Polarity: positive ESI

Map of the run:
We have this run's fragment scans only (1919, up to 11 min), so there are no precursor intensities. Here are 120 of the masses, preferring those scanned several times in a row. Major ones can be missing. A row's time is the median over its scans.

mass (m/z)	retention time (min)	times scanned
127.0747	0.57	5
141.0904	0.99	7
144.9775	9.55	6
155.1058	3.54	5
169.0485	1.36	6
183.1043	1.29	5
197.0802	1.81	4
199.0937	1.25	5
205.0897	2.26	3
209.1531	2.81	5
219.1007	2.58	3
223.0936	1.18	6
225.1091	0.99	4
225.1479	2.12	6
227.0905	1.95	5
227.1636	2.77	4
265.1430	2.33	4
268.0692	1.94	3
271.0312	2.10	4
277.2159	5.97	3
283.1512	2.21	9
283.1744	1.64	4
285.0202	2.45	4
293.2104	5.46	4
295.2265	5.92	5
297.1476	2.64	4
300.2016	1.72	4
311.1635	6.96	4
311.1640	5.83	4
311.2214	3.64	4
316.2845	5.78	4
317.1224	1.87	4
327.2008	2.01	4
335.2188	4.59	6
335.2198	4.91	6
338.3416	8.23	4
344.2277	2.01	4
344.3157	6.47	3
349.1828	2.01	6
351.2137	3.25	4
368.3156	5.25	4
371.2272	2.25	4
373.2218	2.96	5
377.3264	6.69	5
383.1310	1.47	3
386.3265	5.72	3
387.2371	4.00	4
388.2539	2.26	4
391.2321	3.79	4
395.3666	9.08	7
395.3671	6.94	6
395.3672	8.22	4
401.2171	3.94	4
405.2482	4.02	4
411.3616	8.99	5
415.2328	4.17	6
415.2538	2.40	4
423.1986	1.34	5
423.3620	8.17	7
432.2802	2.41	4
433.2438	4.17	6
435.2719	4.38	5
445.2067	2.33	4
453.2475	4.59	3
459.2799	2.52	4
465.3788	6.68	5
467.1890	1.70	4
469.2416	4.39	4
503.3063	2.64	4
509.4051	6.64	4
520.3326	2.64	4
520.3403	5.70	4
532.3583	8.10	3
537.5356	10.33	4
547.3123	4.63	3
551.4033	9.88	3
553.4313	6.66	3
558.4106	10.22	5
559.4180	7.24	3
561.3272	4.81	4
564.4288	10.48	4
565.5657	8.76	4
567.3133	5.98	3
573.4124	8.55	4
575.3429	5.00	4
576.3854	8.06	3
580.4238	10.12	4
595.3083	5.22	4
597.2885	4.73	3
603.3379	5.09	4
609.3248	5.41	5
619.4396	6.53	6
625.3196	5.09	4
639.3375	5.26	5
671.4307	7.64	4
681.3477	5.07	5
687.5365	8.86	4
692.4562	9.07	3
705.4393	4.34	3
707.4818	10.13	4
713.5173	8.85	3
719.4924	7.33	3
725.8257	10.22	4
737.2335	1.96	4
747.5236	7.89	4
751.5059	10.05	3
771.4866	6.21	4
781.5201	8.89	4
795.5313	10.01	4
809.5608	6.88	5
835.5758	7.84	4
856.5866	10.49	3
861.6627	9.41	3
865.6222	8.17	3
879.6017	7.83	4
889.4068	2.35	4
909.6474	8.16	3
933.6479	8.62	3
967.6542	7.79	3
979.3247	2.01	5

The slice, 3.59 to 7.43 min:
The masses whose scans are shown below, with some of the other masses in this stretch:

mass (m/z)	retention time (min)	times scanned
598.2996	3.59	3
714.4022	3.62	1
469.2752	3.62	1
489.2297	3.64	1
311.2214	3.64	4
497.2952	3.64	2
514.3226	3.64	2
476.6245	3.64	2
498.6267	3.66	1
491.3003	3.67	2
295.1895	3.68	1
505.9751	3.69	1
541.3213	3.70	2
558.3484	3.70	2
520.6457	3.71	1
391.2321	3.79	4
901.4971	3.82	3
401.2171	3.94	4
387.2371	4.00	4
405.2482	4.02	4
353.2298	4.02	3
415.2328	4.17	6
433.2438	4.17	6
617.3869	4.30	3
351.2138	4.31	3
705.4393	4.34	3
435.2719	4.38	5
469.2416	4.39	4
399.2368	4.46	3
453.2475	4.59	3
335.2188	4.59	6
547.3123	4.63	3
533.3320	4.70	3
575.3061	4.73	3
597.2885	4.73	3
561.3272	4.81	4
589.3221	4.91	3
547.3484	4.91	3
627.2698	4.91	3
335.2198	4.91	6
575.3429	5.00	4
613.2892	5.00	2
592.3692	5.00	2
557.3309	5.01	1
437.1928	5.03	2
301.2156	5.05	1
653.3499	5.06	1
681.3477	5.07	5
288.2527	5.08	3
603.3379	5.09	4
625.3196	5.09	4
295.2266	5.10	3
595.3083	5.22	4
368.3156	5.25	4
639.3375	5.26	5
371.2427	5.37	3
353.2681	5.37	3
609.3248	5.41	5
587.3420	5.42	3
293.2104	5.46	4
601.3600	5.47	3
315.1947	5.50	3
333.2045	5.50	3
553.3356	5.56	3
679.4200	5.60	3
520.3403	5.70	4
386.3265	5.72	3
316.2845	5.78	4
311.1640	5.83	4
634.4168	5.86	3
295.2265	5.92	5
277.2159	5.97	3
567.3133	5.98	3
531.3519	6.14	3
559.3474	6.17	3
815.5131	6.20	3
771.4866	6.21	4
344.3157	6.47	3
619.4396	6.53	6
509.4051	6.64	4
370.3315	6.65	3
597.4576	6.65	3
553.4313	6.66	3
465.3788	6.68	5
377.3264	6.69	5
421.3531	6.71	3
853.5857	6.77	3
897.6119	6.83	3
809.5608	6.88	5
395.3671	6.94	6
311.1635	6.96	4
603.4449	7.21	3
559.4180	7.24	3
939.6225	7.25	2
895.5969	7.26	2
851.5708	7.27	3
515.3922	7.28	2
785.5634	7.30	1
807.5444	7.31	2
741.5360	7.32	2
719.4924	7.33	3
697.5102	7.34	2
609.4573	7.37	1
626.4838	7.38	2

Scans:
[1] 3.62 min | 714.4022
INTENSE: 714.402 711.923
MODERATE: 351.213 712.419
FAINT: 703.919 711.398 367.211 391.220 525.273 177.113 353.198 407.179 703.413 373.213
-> Best ion formula, uncertain: C34H61NNaO13+. Another ion of the same compound would help confirm this.

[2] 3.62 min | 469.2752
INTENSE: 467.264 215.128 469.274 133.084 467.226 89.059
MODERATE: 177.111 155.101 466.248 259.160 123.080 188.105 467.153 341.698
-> By mass alone: 123.080 C8H11O+, 89.059 C4H9O2+. Possible markers: 89.059 (polyethylene glycol unit). Formula: undetermined. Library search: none.

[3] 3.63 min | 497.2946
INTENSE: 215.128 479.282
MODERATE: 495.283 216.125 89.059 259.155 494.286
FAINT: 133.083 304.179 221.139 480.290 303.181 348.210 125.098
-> Likely formula C23H44O11 ([M+H]+, ion C23H45O11+). This scan alone may not settle the call.
Annotated peaks: 89.059: C4H9O2+ | 215.128: C11H19O4+ | 479.282: C23H43O10+ loss of H2O
Structure candidates for C23H44O11 [M+H]+, most likely first: O=C(CCCCCCCC(=O)OCCOCCOCCOCCO)OCCOCCOCCO (in silico) (0.06) | O=C(O)CCCCCCCC(=O)OCCOCCOCCOCCOCCOCCOCCO (in silico) (0.04) | not listed (0.90)

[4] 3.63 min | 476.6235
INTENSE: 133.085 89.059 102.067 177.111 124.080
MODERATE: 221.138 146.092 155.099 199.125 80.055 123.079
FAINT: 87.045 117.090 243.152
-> By mass alone: 89.059 C4H9O2+. Possible markers: 89.059 (polyethylene glycol unit). Formula: undetermined. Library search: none.

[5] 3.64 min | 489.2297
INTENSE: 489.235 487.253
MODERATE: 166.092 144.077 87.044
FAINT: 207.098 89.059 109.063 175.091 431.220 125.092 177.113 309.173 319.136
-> By mass alone: 89.059 C4H9O2+, 87.044 C4H7O2+. Possible markers: 89.059 (polyethylene glycol unit). Formula: undetermined. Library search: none.

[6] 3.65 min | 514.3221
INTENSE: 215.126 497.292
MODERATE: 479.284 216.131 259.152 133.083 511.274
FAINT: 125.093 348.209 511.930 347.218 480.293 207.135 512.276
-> Appears at about the same time as scan 3, and together they fit one molecule, C23H44O11, as [M+H]+ there and [M+NH4]+ here. The ion is then C23H48NO11+.
Annotated peaks: 215.126: C11H19O4+ | 259.152: C13H23O5+ | 479.284: C23H43O10+ loss of H2O + NH3 | 497.292: C23H45O11+ loss of NH3
Structure candidates for C23H44O11 [M+NH4]+, most likely first: O=C(O)CCCCCCCC(=O)OCCOCCOCCOCCOCCOCCOCCO (in silico) (0.16) | not listed (0.84)

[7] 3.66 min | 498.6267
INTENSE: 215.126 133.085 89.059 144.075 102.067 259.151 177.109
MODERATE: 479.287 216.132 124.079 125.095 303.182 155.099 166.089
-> By mass alone: 133.085 C6H13O3+, 89.059 C4H9O2+. Possible markers: 133.085 (polyethylene glycol unit), 89.059 (polyethylene glycol unit). Formula: undetermined. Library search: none.

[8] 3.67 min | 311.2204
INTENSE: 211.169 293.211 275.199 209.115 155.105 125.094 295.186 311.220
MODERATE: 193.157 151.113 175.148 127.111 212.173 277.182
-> Ion formula C18H31O4+; adduct and structure open. This scan alone may not settle the call.

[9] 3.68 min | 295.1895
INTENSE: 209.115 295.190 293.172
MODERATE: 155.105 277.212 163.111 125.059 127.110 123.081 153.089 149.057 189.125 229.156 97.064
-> Best ion formula, uncertain: C17H27O4+. Much of the strong signal is not assigned to this ion.

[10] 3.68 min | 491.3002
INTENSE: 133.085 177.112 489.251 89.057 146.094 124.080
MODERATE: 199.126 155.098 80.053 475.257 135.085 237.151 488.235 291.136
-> Best ion formula, uncertain: C28H43O7+. This scan alone may not settle the call.

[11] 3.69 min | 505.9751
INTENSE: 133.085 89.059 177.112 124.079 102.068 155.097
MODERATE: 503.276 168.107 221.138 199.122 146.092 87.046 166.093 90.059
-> By mass alone: 133.085 C6H13O3+, 89.059 C4H9O2+. Possible markers: 133.085 (polyethylene glycol unit), 89.059 (polyethylene glycol unit). Formula: undetermined. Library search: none.

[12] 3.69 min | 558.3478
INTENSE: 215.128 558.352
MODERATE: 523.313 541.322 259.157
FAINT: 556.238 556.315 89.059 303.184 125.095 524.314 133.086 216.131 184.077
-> By mass alone: 133.086 C6H13O3+, 89.059 C4H9O2+. Formula: undetermined. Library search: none.

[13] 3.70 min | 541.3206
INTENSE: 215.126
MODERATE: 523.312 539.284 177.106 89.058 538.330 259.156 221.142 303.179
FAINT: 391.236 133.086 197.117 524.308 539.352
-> Best ion formula, uncertain: C25H49O12+.
Annotated peaks: 133.086: C6H13O3+ | 197.117: C11H17O3+ | 215.126: C11H19O4+ | 303.179: C15H27O6+ | 523.312: C25H47O11+ loss of H2O
Structure candidates for C25H48O12 [M+H]+, most likely first: C=C(C)C(=O)OC(C)COCCOCCOCCOCCOCCOCCOCCOCCOCCO (0.12) | C#CCOCCOCCOCCOCCOCCOCCOCCOCCOCCOCCOCCO (0.09) | C=C(CC)C(=O)OCCOCCOCCOCCOCCOCCOCCOCCOCCOCCO (0.04) | not listed (0.75)

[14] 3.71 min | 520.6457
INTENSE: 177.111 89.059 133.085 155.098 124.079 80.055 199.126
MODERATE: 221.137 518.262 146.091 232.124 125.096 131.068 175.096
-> By mass alone: 125.096 C8H13O+, 89.059 C4H9O2+. Possible markers: 89.059 (polyethylene glycol unit). Formula: undetermined. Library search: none.

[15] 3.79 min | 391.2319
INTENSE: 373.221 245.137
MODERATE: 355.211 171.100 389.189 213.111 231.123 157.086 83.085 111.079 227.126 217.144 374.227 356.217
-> Ion formula C19H35O8+; adduct and structure open. Likely class: Fatty Acyls.
Annotated peaks: 83.085: C6H11+ | 111.079: C7H11O+ | 157.086: C8H13O3+ | 213.111: C11H17O4+ | 227.126: C12H19O4+ | 245.137: C12H21O5+ | 355.211: C19H31O6+ loss of 2 H2O | 373.221: C19H33O7+ loss of H2O

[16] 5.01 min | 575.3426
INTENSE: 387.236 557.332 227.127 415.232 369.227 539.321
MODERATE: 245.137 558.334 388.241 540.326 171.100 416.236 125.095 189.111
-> Best ion formula, uncertain: C29H51O11+.
Annotated peaks: 125.095: C8H13O+ | 171.100: C9H15O3+ | 189.111: C9H17O4+ | 227.127: C12H19O4+ | 245.137: C12H21O5+ | 369.227: C20H33O6+ | 387.236: C20H35O7+ | 415.232: C21H35O8+ | 539.321: C29H47O9+ loss of 2 H2O | 557.332: C29H49O10+ loss of H2O

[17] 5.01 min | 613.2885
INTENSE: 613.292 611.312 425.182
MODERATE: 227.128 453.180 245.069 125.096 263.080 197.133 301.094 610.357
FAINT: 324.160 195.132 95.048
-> By mass alone: 125.096 C8H13O+. Formula: undetermined. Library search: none.

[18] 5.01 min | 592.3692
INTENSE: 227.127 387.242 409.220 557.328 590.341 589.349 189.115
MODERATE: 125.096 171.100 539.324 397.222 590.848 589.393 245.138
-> Ion formula C29H54NO11+; adduct and structure open. This scan alone may not settle the call.

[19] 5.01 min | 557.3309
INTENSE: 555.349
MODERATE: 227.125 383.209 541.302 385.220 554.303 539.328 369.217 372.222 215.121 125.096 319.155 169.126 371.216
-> Ion formula C29H49O10+; adduct and structure open. Another ion of the same compound would help confirm this. Much of the strong signal is not assigned to this ion.

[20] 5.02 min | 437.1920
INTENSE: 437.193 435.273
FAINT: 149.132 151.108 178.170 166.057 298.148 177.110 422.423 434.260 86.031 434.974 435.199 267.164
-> Best ion formula, uncertain: C24H30NaO6+. This scan alone may not settle the call.

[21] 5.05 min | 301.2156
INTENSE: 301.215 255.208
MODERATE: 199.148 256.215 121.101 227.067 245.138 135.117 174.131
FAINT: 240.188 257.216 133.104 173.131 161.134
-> Ion formula C20H29O2+; adduct and structure open.

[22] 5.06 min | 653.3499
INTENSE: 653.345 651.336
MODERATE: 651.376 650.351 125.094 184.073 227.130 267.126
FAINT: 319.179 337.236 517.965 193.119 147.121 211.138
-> Formula: undetermined. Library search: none.

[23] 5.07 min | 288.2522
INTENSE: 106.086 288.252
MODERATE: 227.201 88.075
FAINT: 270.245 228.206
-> [M+H]+ of C16H33NO3; a weak lead is Lauryl diethanolamide, CCCCCCCCCCCC(=O)N(CCO)CCO or something close to it. This scan alone may not settle the call.
Annotated peaks: 88.075: C4H10NO+ | 106.086: C4H12NO2+ | 288.252: C16H34NO3+ (precursor)

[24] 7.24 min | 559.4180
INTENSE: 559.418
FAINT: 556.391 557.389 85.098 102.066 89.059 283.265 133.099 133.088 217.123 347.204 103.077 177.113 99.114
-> Best ion formula, uncertain: C29H60NaO8+. This scan alone may not settle the call.

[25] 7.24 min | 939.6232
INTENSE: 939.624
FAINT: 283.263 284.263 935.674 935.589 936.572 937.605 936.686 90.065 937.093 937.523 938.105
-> Best ion formula, uncertain: C46H92NaO17+. This scan alone may not settle the call.

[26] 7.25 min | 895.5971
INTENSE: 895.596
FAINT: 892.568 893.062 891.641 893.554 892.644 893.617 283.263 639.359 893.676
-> Best ion formula, uncertain: C44H88NaO16+. Another ion of the same compound would help confirm this.

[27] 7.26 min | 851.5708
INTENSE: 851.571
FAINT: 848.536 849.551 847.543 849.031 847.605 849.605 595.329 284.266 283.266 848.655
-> Best ion formula, uncertain: C42H84NaO15+. Another ion of the same compound would help confirm this.

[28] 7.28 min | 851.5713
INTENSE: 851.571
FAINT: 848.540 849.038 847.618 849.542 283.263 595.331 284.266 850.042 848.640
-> Best ion formula, uncertain: C42H84NaO15+. Another ion of the same compound would help confirm this.

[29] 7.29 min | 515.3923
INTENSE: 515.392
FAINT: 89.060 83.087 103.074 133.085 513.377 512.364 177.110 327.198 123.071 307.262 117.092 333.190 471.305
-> Best ion formula, uncertain: C27H56NaO7+. This scan alone may not settle the call.

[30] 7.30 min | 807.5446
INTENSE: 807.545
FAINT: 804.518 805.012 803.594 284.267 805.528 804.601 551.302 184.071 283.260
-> Best ion formula, uncertain: C40H80NaO14+. Another ion of the same compound would help confirm this.

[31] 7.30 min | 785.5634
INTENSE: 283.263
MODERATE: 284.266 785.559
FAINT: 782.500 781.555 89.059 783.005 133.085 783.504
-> [M+H]+ of C40H80O14; a weak lead is CCCCCCCCCCCCCCCC(=O)OCCOCCOCCOCCOCCOCCOCCOCCOCCOCCOCCOCCO or something close to it.
Annotated peaks: 89.059: C4H9O2+ | 133.085: C6H13O3+ | 283.263: C18H35O2+ | 785.559: C40H81O14+ (precursor)

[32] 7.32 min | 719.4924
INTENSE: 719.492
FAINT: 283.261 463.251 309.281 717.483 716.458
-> Best ion formula, uncertain: C36H72NaO12+. This scan alone may not settle the call.
Annotated peaks: 283.261: C18H35O2+ | 463.251: C20H40NaO10+ | 719.492: C36H72NaO12+ (precursor)
Structure candidates for C36H72O12 [M+Na]+, most likely first: CCCCCCCCCCCCCCCC(=O)OCCOCCOCCOCCOCCOCCOCCOCCOCCOCCO (0.26) | not listed (0.74)

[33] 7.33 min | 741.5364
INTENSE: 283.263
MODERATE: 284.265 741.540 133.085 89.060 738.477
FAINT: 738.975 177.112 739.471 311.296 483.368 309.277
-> Best ion formula, uncertain: C38H77O13+. This scan alone may not settle the call.

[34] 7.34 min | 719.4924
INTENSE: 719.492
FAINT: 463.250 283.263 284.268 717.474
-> Best ion formula, uncertain: C36H72NaO12+. This scan alone may not settle the call.
Annotated peaks: 283.263: C18H35O2+ | 463.250: C20H40NaO10+ | 719.492: C36H72NaO12+ (precursor)
Structure candidates for C36H72O12 [M+Na]+, most likely first: CCCCCCCCCCCCCCCC(=O)OCCOCCOCCOCCOCCOCCOCCOCCOCCOCCO (0.26) | not listed (0.74)

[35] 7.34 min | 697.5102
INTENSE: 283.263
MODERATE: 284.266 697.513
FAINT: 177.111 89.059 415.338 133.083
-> [M+H]+ of C36H72O12; a weak lead is CCCCCCCCCCCCCCCC(=O)OCCOCCOCCOCCOCCOCCOCCOCCOCCOCCO or something close to it. Likely class: Fatty Acyls.
Annotated peaks: 89.059: C4H9O2+ | 177.111: C8H17O4+ | 283.263: C18H35O2+ | 415.338: C24H47O5+ | 697.513: C36H73O12+ (precursor)

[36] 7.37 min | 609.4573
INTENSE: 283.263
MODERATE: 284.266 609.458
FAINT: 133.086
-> Likely CCCCCCCCCCCCCCCC(=O)OCCOCCOCCOCCOCCOCCOCCOCCO or a close isomer (C32H64O10, [M+H]+). Likely class: Fatty Acyls.
Annotated peaks: 133.086: C6H13O3+ | 283.263: C18H35O2+ | 609.458: C32H65O10+ (precursor)

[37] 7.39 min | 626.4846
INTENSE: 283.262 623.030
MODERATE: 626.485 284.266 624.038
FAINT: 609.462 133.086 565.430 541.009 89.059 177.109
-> Appears at about the same time as scan 36, and the two masses fit one molecule, C32H64O10, as [M+H]+ there and [M+NH4]+ here. [M+NH4]+ of C32H64O10; a weak lead is CCCCCCCCCCCCCCCC(=O)OCCOCCOCCOCCOCCOCCOCCOCCO or something close to it.
Annotated peaks: 89.059: C4H9O2+ | 133.086: C6H13O3+ | 283.262: C18H35O2+ | 565.430: C30H61O9+ loss of C2H7NO | 626.485: C32H68NO10+ (precursor)

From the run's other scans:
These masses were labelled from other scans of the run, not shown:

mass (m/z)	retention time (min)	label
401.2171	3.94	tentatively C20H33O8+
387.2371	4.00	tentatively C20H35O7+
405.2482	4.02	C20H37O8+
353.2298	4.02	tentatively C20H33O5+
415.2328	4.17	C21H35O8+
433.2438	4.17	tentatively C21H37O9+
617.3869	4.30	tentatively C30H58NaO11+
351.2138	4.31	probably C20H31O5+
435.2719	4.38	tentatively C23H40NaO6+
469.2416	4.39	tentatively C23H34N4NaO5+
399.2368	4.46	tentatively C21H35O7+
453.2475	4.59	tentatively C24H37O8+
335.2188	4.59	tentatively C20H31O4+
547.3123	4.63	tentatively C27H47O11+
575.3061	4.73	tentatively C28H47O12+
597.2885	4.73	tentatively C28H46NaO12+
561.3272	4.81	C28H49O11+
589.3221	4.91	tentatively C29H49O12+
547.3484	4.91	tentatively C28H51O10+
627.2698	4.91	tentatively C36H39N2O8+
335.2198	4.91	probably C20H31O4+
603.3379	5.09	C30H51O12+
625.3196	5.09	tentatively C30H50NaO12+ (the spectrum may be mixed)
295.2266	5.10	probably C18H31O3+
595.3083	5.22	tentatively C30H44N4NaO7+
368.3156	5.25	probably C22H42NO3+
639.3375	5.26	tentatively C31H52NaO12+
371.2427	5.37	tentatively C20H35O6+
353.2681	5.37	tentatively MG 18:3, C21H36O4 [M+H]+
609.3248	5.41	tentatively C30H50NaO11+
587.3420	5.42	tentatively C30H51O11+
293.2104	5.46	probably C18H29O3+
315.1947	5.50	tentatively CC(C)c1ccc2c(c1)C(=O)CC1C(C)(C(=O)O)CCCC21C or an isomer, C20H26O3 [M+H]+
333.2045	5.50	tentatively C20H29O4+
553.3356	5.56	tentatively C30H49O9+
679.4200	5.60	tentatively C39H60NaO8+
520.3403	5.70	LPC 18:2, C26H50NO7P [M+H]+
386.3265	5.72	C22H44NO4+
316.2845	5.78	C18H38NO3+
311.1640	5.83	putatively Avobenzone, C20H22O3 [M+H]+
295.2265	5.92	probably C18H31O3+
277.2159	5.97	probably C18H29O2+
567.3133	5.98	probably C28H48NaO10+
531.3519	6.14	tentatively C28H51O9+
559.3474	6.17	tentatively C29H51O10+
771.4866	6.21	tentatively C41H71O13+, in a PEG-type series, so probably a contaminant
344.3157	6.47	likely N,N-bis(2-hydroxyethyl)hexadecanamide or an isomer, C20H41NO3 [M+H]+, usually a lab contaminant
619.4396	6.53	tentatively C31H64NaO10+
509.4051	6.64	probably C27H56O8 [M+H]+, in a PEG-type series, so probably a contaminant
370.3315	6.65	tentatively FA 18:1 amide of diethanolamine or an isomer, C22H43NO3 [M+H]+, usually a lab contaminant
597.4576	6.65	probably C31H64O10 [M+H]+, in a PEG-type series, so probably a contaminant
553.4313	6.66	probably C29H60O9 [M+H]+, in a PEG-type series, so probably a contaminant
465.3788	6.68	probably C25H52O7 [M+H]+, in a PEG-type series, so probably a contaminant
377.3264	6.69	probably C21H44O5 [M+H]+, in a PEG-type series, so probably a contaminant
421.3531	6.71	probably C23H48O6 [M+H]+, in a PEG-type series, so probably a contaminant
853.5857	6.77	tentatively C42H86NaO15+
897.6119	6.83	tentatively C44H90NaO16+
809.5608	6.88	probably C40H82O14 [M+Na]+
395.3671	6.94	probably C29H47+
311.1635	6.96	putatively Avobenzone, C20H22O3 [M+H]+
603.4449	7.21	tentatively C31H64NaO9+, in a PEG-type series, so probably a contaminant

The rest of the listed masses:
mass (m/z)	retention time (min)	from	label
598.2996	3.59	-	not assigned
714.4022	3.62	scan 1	tentatively C34H61NNaO13+
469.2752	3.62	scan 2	not assigned
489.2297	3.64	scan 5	not assigned
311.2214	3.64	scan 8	probably C18H31O4+
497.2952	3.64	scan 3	probably C23H44O11 [M+H]+, in a PEG-type series, so probably a contaminant
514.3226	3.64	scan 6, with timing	probably [M+NH4]+ of the molecule that gives 497.2952 (C23H44O11), in a PEG-type series, so probably a contaminant
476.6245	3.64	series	probably an ethoxylated polymer, in a series 44.026 Da apart in neutral mass
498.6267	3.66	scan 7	not assigned
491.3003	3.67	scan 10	tentatively C28H43O7+, in a PEG-type series, so probably a contaminant
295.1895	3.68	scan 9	tentatively C17H27O4+ (the spectrum may be mixed)
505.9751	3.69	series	probably an ethoxylated polymer, in a series 44.026 Da apart in neutral mass
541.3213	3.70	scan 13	tentatively C25H49O12+, in a PEG-type series, so probably a contaminant
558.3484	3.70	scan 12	not assigned
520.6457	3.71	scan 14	not assigned
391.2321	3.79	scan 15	C19H35O8+
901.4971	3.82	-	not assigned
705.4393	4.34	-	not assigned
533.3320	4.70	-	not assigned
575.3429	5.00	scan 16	tentatively C29H51O11+
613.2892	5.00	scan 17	not assigned
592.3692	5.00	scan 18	probably C29H54NO11+
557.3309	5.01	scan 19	probably C29H49O10+ (the spectrum may be mixed)
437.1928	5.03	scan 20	tentatively C24H30NaO6+
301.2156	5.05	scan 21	probably C20H29O2+
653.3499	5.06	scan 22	not assigned
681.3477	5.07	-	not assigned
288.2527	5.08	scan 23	tentatively Lauryl diethanolamide or an isomer, C16H33NO3 [M+H]+, usually a lab contaminant
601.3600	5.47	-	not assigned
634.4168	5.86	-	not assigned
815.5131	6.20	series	probably an ethoxylated polymer, in a series 44.026 Da apart in neutral mass
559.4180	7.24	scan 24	tentatively C29H60NaO8+, in a PEG-type series, so probably a contaminant
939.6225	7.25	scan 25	tentatively C46H92NaO17+
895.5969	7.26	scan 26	tentatively C44H88NaO16+
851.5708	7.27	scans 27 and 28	tentatively C42H84NaO15+
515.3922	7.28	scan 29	tentatively C27H56NaO7+, in a PEG-type series, so probably a contaminant
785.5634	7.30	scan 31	tentatively CCCCCCCCCCCCCCCC(=O)OCCOCCOCCOCCOCCOCCOCCOCCOCCOCCOCCOCCO or an isomer, C40H80O14 [M+H]+, usually a lab contaminant
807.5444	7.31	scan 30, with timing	probably [M+Na]+ of the molecule that gives 785.5634 (C40H80O14), usually a lab contaminant
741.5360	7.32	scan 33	tentatively C38H77O13+
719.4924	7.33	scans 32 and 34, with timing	probably [M+Na]+ of the molecule that gives 697.5102 (C36H72O12), usually a lab contaminant
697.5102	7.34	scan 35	tentatively CCCCCCCCCCCCCCCC(=O)OCCOCCOCCOCCOCCOCCOCCOCCOCCOCCO or an isomer, C36H72O12 [M+H]+, usually a lab contaminant
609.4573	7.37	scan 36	likely CCCCCCCCCCCCCCCC(=O)OCCOCCOCCOCCOCCOCCOCCOCCO or an isomer, C32H64O10 [M+H]+, usually a lab contaminant
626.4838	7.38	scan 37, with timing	probably [M+NH4]+ of the molecule that gives 609.4573 (C32H64O10), usually a lab contaminant

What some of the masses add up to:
- At 3.64 min, 2 masses probably come from one molecule, C23H44O11, in a PEG-type series, so probably a contaminant: 497.2952 [M+H]+ and 514.3226 [M+NH4]+.
- At 7.30 min, 2 masses probably come from one molecule, tentatively CCCCCCCCCCCCCCCC(=O)OCCOCCOCCOCCOCCOCCOCCOCCOCCOCCOCCOCCO or an isomer (C40H80O14), usually a lab contaminant: 785.5634 [M+H]+ and 807.5444 [M+Na]+.
- At 7.34 min, 2 masses probably come from one molecule, tentatively CCCCCCCCCCCCCCCC(=O)OCCOCCOCCOCCOCCOCCOCCOCCOCCOCCO or an isomer (C36H72O12), usually a lab contaminant: 697.5102 [M+H]+ and 719.4924 [M+Na]+.
- At 7.37 min, 2 masses probably come from one molecule, likely CCCCCCCCCCCCCCCC(=O)OCCOCCOCCOCCOCCOCCOCCOCCO or an isomer (C32H64O10), usually a lab contaminant: 609.4573 [M+H]+ and 626.4838 [M+NH4]+.